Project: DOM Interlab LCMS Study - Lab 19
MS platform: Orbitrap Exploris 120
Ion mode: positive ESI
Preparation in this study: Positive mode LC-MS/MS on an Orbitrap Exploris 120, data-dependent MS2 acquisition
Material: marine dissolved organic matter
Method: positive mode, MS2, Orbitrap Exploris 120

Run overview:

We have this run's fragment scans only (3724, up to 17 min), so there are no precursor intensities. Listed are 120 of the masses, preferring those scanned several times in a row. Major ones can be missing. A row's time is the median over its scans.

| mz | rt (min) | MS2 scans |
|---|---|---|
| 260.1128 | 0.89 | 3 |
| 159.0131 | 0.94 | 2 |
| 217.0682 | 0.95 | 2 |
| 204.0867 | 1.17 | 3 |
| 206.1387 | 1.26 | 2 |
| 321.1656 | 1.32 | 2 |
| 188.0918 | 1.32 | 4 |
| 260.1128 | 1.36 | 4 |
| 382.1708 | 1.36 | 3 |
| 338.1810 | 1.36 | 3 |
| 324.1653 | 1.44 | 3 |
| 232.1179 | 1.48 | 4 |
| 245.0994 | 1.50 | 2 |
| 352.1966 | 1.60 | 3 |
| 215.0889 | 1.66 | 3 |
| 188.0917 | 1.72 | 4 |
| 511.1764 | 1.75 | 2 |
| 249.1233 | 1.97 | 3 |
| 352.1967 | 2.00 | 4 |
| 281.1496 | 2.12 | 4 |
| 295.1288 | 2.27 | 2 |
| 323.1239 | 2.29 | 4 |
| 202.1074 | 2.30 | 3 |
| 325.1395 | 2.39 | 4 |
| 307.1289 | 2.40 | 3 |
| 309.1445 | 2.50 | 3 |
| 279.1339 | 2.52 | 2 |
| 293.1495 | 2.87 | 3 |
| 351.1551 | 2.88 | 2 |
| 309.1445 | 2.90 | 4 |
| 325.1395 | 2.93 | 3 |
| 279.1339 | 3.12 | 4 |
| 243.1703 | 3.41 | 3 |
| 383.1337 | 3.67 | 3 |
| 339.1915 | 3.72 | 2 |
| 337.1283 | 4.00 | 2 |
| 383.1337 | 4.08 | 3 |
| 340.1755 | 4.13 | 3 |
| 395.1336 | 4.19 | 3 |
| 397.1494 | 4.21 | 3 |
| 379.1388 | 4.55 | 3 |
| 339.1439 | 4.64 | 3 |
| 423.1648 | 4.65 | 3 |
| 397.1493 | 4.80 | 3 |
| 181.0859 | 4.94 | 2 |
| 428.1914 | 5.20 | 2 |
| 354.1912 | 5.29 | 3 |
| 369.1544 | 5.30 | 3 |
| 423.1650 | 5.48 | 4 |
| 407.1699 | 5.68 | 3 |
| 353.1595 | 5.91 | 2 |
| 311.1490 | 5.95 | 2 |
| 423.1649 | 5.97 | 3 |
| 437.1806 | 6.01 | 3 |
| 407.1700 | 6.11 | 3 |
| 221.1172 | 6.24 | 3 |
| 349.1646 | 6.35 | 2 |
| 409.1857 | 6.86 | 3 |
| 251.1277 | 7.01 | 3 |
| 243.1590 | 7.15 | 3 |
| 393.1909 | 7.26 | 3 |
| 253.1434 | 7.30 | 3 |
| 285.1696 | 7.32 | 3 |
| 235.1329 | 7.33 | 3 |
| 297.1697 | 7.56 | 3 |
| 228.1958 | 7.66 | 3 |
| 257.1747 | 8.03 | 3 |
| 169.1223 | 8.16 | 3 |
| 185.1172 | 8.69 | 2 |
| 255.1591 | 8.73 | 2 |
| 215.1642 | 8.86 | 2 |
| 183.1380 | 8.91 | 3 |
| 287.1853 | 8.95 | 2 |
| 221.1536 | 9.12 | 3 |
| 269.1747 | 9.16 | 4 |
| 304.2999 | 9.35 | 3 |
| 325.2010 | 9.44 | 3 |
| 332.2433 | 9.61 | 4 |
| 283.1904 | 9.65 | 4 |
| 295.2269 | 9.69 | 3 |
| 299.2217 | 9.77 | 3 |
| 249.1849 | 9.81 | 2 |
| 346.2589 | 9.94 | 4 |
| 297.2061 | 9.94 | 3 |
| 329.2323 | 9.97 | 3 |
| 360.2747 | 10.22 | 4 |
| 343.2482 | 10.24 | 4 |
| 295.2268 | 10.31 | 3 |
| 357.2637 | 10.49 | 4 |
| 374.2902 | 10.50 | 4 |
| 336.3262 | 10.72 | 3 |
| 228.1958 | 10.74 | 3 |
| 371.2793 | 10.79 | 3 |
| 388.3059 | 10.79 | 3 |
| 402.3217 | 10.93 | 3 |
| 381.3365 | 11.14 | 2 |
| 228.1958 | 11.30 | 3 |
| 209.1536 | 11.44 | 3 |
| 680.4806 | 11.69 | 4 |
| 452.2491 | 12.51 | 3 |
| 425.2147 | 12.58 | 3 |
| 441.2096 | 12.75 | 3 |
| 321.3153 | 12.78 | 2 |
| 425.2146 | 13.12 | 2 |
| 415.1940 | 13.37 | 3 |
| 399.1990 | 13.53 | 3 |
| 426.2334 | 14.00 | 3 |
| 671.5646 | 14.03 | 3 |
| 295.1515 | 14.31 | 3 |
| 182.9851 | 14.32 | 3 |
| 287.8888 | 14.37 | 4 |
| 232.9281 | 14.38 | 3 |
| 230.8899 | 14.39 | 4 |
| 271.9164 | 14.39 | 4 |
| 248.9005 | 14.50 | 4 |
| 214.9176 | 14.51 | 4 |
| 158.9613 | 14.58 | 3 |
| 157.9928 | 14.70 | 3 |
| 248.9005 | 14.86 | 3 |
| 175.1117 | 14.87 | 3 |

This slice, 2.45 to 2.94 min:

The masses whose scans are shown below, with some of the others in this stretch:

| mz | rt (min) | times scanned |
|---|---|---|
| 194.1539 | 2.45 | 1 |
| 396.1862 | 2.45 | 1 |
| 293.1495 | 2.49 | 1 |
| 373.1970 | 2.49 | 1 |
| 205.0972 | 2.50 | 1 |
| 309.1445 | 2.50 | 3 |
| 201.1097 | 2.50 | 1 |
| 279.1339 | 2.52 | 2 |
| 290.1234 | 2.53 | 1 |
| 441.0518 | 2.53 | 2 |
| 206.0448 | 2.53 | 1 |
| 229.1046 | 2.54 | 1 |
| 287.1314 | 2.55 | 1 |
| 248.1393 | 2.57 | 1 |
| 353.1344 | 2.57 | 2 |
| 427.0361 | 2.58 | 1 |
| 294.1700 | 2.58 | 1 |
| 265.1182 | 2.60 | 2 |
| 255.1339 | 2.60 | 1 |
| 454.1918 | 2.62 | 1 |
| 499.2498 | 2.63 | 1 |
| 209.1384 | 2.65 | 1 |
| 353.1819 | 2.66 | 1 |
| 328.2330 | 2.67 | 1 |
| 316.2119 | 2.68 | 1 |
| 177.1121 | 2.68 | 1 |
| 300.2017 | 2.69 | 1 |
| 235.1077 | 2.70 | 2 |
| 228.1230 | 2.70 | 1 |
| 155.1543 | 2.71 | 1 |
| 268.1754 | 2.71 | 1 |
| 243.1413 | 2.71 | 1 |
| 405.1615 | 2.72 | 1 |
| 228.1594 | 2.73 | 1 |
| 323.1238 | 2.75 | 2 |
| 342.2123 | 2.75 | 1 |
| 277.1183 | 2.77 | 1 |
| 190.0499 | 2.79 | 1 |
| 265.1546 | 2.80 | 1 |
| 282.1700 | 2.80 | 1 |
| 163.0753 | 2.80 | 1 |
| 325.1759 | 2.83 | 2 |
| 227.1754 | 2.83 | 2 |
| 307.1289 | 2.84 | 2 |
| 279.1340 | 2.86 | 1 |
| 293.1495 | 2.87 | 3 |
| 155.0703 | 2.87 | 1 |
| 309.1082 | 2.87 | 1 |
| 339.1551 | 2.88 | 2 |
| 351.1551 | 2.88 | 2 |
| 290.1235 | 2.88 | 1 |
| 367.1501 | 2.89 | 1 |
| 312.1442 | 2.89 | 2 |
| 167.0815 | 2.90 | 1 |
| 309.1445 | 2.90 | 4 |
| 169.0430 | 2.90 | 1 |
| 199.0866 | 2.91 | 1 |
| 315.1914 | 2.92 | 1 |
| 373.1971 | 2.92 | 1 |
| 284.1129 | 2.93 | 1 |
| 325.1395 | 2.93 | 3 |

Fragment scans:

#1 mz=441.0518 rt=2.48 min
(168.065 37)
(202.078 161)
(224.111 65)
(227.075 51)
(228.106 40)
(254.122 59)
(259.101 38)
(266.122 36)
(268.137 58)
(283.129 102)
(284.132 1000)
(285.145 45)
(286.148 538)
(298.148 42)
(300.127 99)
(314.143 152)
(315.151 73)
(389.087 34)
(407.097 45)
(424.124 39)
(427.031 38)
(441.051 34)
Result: Probably not a sample metabolite as such: calcium adduct ion, CaC17H21O9S+. Estimated probability 0.51.

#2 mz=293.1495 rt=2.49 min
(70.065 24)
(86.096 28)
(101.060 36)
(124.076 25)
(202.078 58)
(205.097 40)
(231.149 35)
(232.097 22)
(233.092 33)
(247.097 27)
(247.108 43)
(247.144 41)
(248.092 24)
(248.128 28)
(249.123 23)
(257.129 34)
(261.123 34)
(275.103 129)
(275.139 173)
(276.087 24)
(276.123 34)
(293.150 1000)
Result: Neutral losses: H2O to 275.139, CH4O to 261.123, CH2O2 to 247.144, C2H6O to 247.108. By mass alone: 124.076 C7H10NO+, 101.060 C5H9O2+, 86.096 C5H12N+, 70.065 C4H8N+. Possible markers: 86.096 (leucine or isoleucine immonium).

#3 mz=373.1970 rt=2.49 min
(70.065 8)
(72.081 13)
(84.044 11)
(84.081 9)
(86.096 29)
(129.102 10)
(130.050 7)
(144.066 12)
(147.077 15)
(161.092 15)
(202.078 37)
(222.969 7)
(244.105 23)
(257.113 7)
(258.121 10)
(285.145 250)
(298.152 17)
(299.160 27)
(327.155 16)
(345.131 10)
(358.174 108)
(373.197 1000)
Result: Ranked ion formulas (unconfirmed): C17H29N2O7+, score 0.60. If C17H29N2O7+: peaks explained: 327.155 C15H23N2O6+, 299.160 C14H23N2O5+, 285.145 C13H21N2O5+, 161.092 C6H13N2O3+, 147.077 C5H11N2O3+, 144.066 C6H10NO3+, 86.096 C5H12N+, 84.044 C4H6NO+, 72.081 C4H10N+.

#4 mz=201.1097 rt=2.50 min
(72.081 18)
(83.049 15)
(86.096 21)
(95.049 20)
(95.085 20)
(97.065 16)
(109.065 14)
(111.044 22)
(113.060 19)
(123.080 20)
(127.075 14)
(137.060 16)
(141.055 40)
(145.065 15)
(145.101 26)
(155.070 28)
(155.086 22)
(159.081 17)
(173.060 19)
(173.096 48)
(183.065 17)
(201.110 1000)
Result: By mass alone: 155.070 C8H11O3+, 141.055 C7H9O3+, 127.075 C7H11O2+, 72.081 C4H10N+.

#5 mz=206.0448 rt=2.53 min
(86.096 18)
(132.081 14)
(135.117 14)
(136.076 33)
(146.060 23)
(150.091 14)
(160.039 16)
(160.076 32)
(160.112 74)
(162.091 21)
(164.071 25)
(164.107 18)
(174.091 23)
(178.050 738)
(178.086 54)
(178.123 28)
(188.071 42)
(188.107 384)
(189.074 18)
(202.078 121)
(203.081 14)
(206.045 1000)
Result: Ion formula probably C10H8NO4+. The call may need more than this one scan. Estimated probability 0.81.
Structure candidates for C10H7NO4 [M+H]+, most likely first: xanthurenic acid, O=C(O)c1cc(O)c2cccc(O)c2n1 42%; 6-hydroxykynurenic acid, O=C(O)c1cc(=O)c2cc(O)ccc2[nH]1 3%; not listed 55%
Assigned peaks: 206.045: precursor; 178.050: C9H8NO3+ (CO lost)

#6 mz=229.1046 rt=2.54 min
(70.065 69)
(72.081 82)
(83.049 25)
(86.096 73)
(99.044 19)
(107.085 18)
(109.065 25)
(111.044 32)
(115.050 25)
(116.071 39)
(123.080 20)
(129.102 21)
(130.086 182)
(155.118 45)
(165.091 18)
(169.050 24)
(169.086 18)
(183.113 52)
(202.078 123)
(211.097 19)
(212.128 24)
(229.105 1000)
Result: By mass alone: 169.050 C8H9O4+, 155.118 C8H15N2O+, 86.096 C5H12N+, 72.081 C4H10N+, 70.065 C4H8N+. Possible markers: 86.096 (leucine or isoleucine immonium), 70.065 (proline immonium).

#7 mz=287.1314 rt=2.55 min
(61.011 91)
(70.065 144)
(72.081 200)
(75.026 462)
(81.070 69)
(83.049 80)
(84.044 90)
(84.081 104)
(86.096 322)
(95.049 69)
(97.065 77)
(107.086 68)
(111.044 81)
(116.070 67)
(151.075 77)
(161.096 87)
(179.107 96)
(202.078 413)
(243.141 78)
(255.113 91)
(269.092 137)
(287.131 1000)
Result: Neutral losses: CO2 to 243.141. By mass alone: 151.075 C9H11O2+, 116.070 C5H10NO2+, 111.044 C6H7O2+, 107.086 C8H11+, 97.065 C6H9O+, 95.049 C6H7O+, 86.096 C5H12N+, 84.081 C5H10N+, 84.044 C4H6NO+, 83.049 C5H7O+, 81.070 C6H9+, 72.081 C4H10N+, 70.065 C4H8N+. Possible markers: 86.096 (leucine or isoleucine immonium), 84.081 (lysine or pipecolate immonium), 84.044 (glutamate or glutamine fragment).

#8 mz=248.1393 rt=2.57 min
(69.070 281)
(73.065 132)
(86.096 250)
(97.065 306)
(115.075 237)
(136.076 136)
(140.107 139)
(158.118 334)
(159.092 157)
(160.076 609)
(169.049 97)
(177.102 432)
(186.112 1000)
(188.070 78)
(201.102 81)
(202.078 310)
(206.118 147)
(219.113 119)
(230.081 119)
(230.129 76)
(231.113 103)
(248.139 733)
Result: Ion formula probably C13H18N3O2+. Estimated probability 0.81.
Assigned peaks: 248.139: precursor; 231.113: C13H15N2O2+ (NH3 lost); 230.129: C13H16N3O+ (H2O lost); 219.113: C12H15N2O2+ (CH3N lost); 206.118: C12H16NO2+ (CH2N2 lost); 201.102: C12H13N2O+ (CH5NO lost); 188.070: C11H10NO2+ (C2H8N2 lost); 177.102: C10H13N2O+ (C3H5NO lost); 160.076: C10H10NO+ (C3H8N2O lost); 159.092: C10H11N2+ (C3H7NO2 lost); 140.107: C8H14NO+; 136.076: C8H10NO+; 115.075: C6H11O2+; 97.065: C6H9O+; 86.096: C5H12N+; 73.065: C4H9O+; 69.070: C5H9+

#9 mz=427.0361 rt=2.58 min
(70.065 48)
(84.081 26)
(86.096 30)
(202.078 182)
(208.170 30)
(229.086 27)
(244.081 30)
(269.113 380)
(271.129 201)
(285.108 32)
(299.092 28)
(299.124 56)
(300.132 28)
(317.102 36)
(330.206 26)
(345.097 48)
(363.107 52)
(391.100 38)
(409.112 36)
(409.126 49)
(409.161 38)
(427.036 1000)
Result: By mass alone: 86.096 C5H12N+, 84.081 C5H10N+, 70.065 C4H8N+.

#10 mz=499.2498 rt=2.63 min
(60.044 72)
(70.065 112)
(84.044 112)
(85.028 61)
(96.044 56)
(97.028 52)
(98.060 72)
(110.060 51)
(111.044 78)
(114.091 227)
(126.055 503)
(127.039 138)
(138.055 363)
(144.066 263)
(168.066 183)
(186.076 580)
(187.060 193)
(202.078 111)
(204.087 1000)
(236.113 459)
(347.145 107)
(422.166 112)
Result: Ion C20H39N2O12+, likely [M+NH4]+ of C20H35NO12; structure open. Estimated probability 0.80.
Assigned peaks: 422.166: C17H28NO11+; 236.113: C9H18NO6+; 204.087: C8H14NO5+; 187.060: C8H11O5+; 186.076: C8H12NO4+; 168.066: C8H10NO3+; 144.066: C6H10NO3+; 138.055: C7H8NO2+; 127.039: C6H7O3+; 126.055: C6H8NO2+; 114.091: C6H12NO+; 111.044: C6H7O2+; 110.060: C6H8NO+; 98.060: C5H8NO+; 97.028: C5H5O2+; 96.044: C5H6NO+; 85.028: C4H5O2+; 84.044: C4H6NO+; 70.065: C4H8N+; 60.044: C2H6NO+

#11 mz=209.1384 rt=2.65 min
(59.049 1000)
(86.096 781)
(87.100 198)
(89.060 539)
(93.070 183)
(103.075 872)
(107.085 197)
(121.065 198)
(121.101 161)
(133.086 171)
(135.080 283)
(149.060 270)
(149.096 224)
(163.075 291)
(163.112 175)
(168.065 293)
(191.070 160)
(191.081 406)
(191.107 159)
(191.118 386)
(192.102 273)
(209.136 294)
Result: By mass alone: 133.086 C6H13O3+, 103.075 C5H11O2+, 89.060 C4H9O2+, 86.096 C5H12N+, 59.049 C3H7O+. Possible markers: 133.086 (polyethylene glycol unit), 89.060 (polyethylene glycol unit), 86.096 (leucine or isoleucine immonium).

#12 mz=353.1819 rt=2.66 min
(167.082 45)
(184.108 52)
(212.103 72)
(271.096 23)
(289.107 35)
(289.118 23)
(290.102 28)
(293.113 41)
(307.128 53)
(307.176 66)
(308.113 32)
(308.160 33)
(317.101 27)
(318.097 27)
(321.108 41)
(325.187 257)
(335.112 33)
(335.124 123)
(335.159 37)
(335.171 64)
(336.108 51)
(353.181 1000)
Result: Ion formula probably C16H25N4O5+. Estimated probability 0.80.
Assigned peaks: 353.181: precursor; 335.171: C16H23N4O4+ (H2O lost); 325.187: C15H25N4O4+ (CO lost); 308.160: C15H22N3O4+ (CH3NO lost); 307.176: C15H23N4O3+ (CH2O2 lost); 307.128: C15H19N2O5+ (CH6N2 lost); 293.113: C14H17N2O5+ (C2H8N2 lost); 289.118: C15H17N2O4+; 289.107: C14H15N3O4+•; 212.103: C9H14N3O3+; 184.108: C8H14N3O2+; 167.082: C8H11N2O2+

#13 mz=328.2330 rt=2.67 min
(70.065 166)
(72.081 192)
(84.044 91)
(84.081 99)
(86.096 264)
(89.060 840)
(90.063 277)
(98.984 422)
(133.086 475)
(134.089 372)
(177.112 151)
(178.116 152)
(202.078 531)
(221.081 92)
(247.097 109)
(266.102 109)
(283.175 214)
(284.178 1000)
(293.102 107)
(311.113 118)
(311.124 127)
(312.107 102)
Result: Ion formula probably C14H34NO7+. A better scan would help confirm this. Much of the strong signal is not assigned to this ion.

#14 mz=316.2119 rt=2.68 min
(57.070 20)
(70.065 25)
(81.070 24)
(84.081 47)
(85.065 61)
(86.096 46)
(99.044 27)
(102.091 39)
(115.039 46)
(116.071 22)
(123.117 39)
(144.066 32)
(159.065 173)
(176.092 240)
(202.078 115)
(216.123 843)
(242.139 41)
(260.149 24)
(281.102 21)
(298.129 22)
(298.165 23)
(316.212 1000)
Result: [M+H]+ of C16H29NO5; best candidate, uncertain: COC(=O)CCC(=O)OCCN1C(C)(C)CC(O)CC1(C)C. Estimated probability 0.63.
Structure candidates for C16H29NO5 [M+H]+, most likely first: COC(=O)CCC(=O)OCCN1C(C)(C)CC(O)CC1(C)C 63%; C=C(CC(=O)OC)OOCCN1C(C)(C)CC(O)CC1(C)C 6%; COC(=O)CCC(=O)OCCN1C(C)(C)CCC(O)C1(C)C 3%; not listed 28%
Assigned peaks: 316.212: precursor; 242.139: C12H20NO4+ (C4H10O lost); 216.123: C10H18NO4+; 176.092: C7H14NO4+; 159.065: C7H11O4+; 123.117: C9H15+; 115.039: C5H7O3+; 102.091: C5H12NO+; 86.096: C5H12N+; 85.065: C5H9O+; 84.081: C5H10N+

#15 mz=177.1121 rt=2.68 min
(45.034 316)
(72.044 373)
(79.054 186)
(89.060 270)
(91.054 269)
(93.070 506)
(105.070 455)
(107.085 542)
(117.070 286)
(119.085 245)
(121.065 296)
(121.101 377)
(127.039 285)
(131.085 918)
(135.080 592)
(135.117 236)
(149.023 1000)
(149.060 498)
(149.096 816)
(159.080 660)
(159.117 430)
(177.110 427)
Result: By mass alone: 89.060 C4H9O2+, 45.034 C2H5O+. Possible markers: 89.060 (polyethylene glycol unit).

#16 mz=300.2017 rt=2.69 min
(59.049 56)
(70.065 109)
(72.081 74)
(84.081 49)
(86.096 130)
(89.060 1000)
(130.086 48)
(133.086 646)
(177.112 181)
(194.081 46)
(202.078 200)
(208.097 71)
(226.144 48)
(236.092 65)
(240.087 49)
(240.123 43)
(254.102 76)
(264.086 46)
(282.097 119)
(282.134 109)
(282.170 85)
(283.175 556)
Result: Likely Hexaethylene glycol, OCCOCCOCCOCCOCCOCCO (C12H26O7, [M+NH4]+). Estimated probability 0.90. Class: Organooxygen compounds.
Structure candidates for C12H26O7 [M+NH4]+, most likely first: Hexaethylene glycol, OCCOCCOCCOCCOCCOCCO 90%; not listed 10%
Assigned peaks: 283.175: C12H27O7+ (NH3 lost); 133.086: C6H13O3+ from *CCOCCOCCO; 89.060: C4H9O2+ from *CCOCCO; 59.049: C3H7O+

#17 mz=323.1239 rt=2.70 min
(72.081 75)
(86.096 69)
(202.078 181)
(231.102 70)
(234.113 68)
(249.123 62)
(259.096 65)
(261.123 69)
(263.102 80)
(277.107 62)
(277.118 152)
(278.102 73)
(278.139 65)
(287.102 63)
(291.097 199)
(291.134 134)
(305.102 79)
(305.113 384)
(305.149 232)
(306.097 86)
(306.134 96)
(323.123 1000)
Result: Ion formula probably C15H19N2O6+. Estimated probability 0.88.
Assigned peaks: 323.123: precursor; 306.097: C15H16NO6+ (NH3 lost); 305.113: C15H17N2O5+ (H2O lost); 291.097: C14H15N2O5+ (CH4O lost); 287.102: C15H15N2O4+ (2 H2O lost); 278.102: C14H16NO5+ (CH3NO lost); 277.118: C14H17N2O4+ (CH2O2 lost); 263.102: C13H15N2O4+ (C2H4O2 lost); 261.123: C14H17N2O3+ (CH2O3 lost); 249.123: C13H17N2O3+ (C2H2O3 lost); 234.113: C13H16NO3+ (C2H3NO3 lost); 231.102: C14H15O3+ (CH4N2O3 lost); 86.096: C5H12N+; 72.081: C4H10N+

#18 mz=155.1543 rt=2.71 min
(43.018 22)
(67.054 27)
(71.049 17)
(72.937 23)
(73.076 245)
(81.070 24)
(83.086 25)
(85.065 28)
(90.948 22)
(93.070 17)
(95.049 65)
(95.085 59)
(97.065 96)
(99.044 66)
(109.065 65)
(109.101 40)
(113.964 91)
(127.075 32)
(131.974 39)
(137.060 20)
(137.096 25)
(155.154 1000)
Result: Ion C9H19N2+, likely [M+H]+ of C9H18N2; structure open.

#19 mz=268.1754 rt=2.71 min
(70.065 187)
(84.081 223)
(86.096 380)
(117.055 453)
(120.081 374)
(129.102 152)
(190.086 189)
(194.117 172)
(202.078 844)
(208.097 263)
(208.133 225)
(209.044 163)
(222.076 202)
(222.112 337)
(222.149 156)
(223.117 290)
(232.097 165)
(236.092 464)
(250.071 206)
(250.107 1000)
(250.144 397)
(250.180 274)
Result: Ion formula probably C11H26NO6+. The call may need more than this one scan.

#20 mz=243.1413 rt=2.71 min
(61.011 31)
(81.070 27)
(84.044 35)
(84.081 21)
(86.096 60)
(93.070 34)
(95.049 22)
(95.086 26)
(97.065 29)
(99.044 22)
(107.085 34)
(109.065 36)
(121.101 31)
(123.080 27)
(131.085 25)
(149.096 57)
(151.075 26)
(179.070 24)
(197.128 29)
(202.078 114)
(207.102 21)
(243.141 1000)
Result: By mass alone: 109.065 C7H9O+, 107.085 C8H11+, 99.044 C5H7O2+, 97.065 C6H9O+, 95.086 C7H11+, 95.049 C6H7O+, 93.070 C7H9+, 86.096 C5H12N+, 84.081 C5H10N+, 81.070 C6H9+. Possible markers: 86.096 (leucine or isoleucine immonium), 84.081 (lysine or pipecolate immonium).

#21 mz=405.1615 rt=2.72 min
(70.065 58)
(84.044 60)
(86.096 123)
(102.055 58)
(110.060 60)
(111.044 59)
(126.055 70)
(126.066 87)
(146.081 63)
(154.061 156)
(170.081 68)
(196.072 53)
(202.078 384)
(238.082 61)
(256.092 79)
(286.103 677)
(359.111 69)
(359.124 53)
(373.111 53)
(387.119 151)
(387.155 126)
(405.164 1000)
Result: By mass alone: 170.081 C8H12NO3+, 154.061 C6H8N3O2+, 146.081 C6H12NO3+, 126.066 C5H8N3O+, 126.055 C6H8NO2+, 111.044 C6H7O2+, 110.060 C6H8NO+, 102.055 C4H8NO2+, 86.096 C5H12N+, 84.044 C4H6NO+, 70.065 C4H8N+. Possible markers: 86.096 (leucine or isoleucine immonium).

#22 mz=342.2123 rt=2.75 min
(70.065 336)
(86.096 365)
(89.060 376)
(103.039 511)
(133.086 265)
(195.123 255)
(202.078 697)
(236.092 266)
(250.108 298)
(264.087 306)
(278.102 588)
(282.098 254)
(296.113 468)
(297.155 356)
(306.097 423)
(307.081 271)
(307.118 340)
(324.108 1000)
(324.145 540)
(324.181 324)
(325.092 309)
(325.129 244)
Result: Ion formula C14H32NO8+; adduct and structure open. A better scan would help confirm this.

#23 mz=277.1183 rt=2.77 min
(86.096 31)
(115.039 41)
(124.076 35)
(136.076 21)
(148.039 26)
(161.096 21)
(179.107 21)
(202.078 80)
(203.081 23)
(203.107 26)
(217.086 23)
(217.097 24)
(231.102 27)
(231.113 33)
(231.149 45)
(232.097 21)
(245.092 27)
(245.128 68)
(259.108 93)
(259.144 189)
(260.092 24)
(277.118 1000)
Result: Ion formula C14H17N2O4+; adduct and structure open. Estimated probability 0.99.
Assigned peaks: 277.118: precursor; 260.092: C14H14NO4+ (NH3 lost); 259.108: C14H15N2O3+ (H2O lost); 245.092: C13H13N2O3+ (CH4O lost); 232.097: C13H14NO3+ (CH3NO lost); 231.113: C13H15N2O2+ (CH2O2 lost); 217.097: C12H13N2O2+ (C2H4O2 lost); 217.086: C13H13O3+ (CH4N2O lost); 203.107: C13H15O2+ (CH2N2O2 lost); 179.107: C11H15O2+ (C3H2N2O2 lost); 161.096: C11H13O+; 148.039: C8H6NO2+; 136.076: C8H10NO+; 124.076: C7H10NO+; 115.039: C5H7O3+; 86.096: C5H12N+

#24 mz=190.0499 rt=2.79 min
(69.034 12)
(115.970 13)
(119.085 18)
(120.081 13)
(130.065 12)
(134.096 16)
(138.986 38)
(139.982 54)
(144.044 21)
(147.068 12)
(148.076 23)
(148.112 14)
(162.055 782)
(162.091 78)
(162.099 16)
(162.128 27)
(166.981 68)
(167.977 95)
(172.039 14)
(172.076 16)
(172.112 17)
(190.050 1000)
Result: Ion C10H8NO3+, likely [M+H]+ of C10H7NO3; structure open. A better scan would help confirm this. Estimated probability 0.87.
Structure candidates for C10H7NO3 [M+H]+, most likely first: Kynurenic acid, O=C(O)c1cc(=O)c2ccccc2[nH]1 39%; (8-hydroxyquinolin-2-yl) formate, O=COc1ccc2cccc(O)c2n1 6%; not listed 55%
Assigned peaks: 190.050: precursor; 162.055: C9H8NO2+ (CO lost)

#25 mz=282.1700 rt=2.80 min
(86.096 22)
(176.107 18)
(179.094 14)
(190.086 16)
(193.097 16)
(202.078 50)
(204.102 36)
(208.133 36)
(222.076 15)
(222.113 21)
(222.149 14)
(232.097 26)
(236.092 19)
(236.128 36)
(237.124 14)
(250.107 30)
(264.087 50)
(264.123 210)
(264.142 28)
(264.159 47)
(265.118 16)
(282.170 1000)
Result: Ion C15H24NO4+, likely [M+H]+ of C15H23NO4; structure open.

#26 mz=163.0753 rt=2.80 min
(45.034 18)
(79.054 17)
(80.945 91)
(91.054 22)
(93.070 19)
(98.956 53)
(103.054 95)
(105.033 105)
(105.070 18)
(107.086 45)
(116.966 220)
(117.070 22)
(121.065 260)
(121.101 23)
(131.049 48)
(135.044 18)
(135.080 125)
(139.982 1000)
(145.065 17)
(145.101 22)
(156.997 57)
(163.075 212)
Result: Ion formula C10H11O2+; adduct and structure open. A better scan would help confirm this.

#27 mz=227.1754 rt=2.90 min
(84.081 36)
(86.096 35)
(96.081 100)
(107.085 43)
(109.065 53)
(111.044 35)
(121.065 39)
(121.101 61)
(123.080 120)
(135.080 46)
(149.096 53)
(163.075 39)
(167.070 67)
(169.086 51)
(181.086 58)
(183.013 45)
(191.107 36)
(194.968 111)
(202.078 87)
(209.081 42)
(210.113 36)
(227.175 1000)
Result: Ion formula probably C12H23N2O2+. Another ion of the same compound would help confirm this. Estimated probability 0.88.
Assigned peaks: 227.175: precursor; 149.096: C10H13O+; 135.080: C9H11O+; 121.065: C8H9O+; 111.044: C6H7O2+; 109.065: C7H9O+; 107.085: C8H11+; 96.081: C6H10N+; 86.096: C5H12N+; 84.081: C5H10N+

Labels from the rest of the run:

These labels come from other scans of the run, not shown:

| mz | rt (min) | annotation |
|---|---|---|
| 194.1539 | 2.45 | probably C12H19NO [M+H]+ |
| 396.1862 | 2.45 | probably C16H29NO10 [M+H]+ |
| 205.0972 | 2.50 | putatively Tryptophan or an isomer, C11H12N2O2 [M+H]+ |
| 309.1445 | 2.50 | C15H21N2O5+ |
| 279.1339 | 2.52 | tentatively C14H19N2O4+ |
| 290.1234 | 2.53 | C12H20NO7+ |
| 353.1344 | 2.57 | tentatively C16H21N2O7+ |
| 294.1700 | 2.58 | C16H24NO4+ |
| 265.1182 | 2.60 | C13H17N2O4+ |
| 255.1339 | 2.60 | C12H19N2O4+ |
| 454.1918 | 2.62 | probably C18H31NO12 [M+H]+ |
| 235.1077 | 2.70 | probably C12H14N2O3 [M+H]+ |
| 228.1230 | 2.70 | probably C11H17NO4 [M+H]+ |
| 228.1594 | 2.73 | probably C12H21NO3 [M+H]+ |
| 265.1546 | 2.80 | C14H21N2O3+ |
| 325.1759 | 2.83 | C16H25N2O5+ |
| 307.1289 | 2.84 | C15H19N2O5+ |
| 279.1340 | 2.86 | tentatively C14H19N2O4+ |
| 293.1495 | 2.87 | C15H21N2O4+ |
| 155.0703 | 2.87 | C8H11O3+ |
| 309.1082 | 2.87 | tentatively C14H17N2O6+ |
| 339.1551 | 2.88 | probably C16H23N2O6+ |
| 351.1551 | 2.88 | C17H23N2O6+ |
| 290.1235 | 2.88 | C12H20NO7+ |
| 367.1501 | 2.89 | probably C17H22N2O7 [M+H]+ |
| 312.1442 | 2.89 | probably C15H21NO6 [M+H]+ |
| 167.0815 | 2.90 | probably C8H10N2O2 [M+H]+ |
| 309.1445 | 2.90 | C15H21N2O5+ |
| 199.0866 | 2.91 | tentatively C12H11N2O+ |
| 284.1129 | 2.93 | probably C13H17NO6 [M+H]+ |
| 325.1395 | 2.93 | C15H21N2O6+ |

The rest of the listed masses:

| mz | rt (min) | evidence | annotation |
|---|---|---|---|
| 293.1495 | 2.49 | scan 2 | unlabelled |
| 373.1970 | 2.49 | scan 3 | unlabelled |
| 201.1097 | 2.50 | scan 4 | unlabelled |
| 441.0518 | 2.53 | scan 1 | probably a calcium adduct ion |
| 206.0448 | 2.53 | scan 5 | tentatively C10H8NO4+ |
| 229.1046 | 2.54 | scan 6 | unlabelled |
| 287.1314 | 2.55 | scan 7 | unlabelled |
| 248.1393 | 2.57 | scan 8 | tentatively C13H18N3O2+ |
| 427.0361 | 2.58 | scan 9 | unlabelled |
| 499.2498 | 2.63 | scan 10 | probably C20H35NO12 [M+NH4]+ |
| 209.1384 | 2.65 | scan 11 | unlabelled |
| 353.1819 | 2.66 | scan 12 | tentatively C16H25N4O5+ |
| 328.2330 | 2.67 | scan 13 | tentatively C14H34NO7+ (the spectrum may be mixed), in a PEG-type series, so probably a contaminant |
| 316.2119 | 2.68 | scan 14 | tentatively COC(=O)CCC(=O)OCCN1C(C)(C)CC(O)CC1(C)C, C16H29NO5 [M+H]+, usually a lab contaminant |
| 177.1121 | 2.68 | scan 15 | unlabelled |
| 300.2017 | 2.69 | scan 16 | likely Hexaethylene glycol, C12H26O7 [M+NH4]+, usually a lab contaminant |
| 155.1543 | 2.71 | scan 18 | probably C9H18N2 [M+H]+ |
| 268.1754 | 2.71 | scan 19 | tentatively C11H26NO6+ |
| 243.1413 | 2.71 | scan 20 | unlabelled |
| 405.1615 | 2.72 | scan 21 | unlabelled |
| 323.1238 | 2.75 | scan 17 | tentatively C15H19N2O6+ |
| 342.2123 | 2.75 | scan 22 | probably C14H32NO8+ |
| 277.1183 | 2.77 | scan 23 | C14H17N2O4+ |
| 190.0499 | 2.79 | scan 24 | probably C10H7NO3 [M+H]+ |
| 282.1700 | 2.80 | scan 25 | probably C15H23NO4 [M+H]+ |
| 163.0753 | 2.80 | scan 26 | probably C10H11O2+ |
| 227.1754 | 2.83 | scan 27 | tentatively C12H23N2O2+ |
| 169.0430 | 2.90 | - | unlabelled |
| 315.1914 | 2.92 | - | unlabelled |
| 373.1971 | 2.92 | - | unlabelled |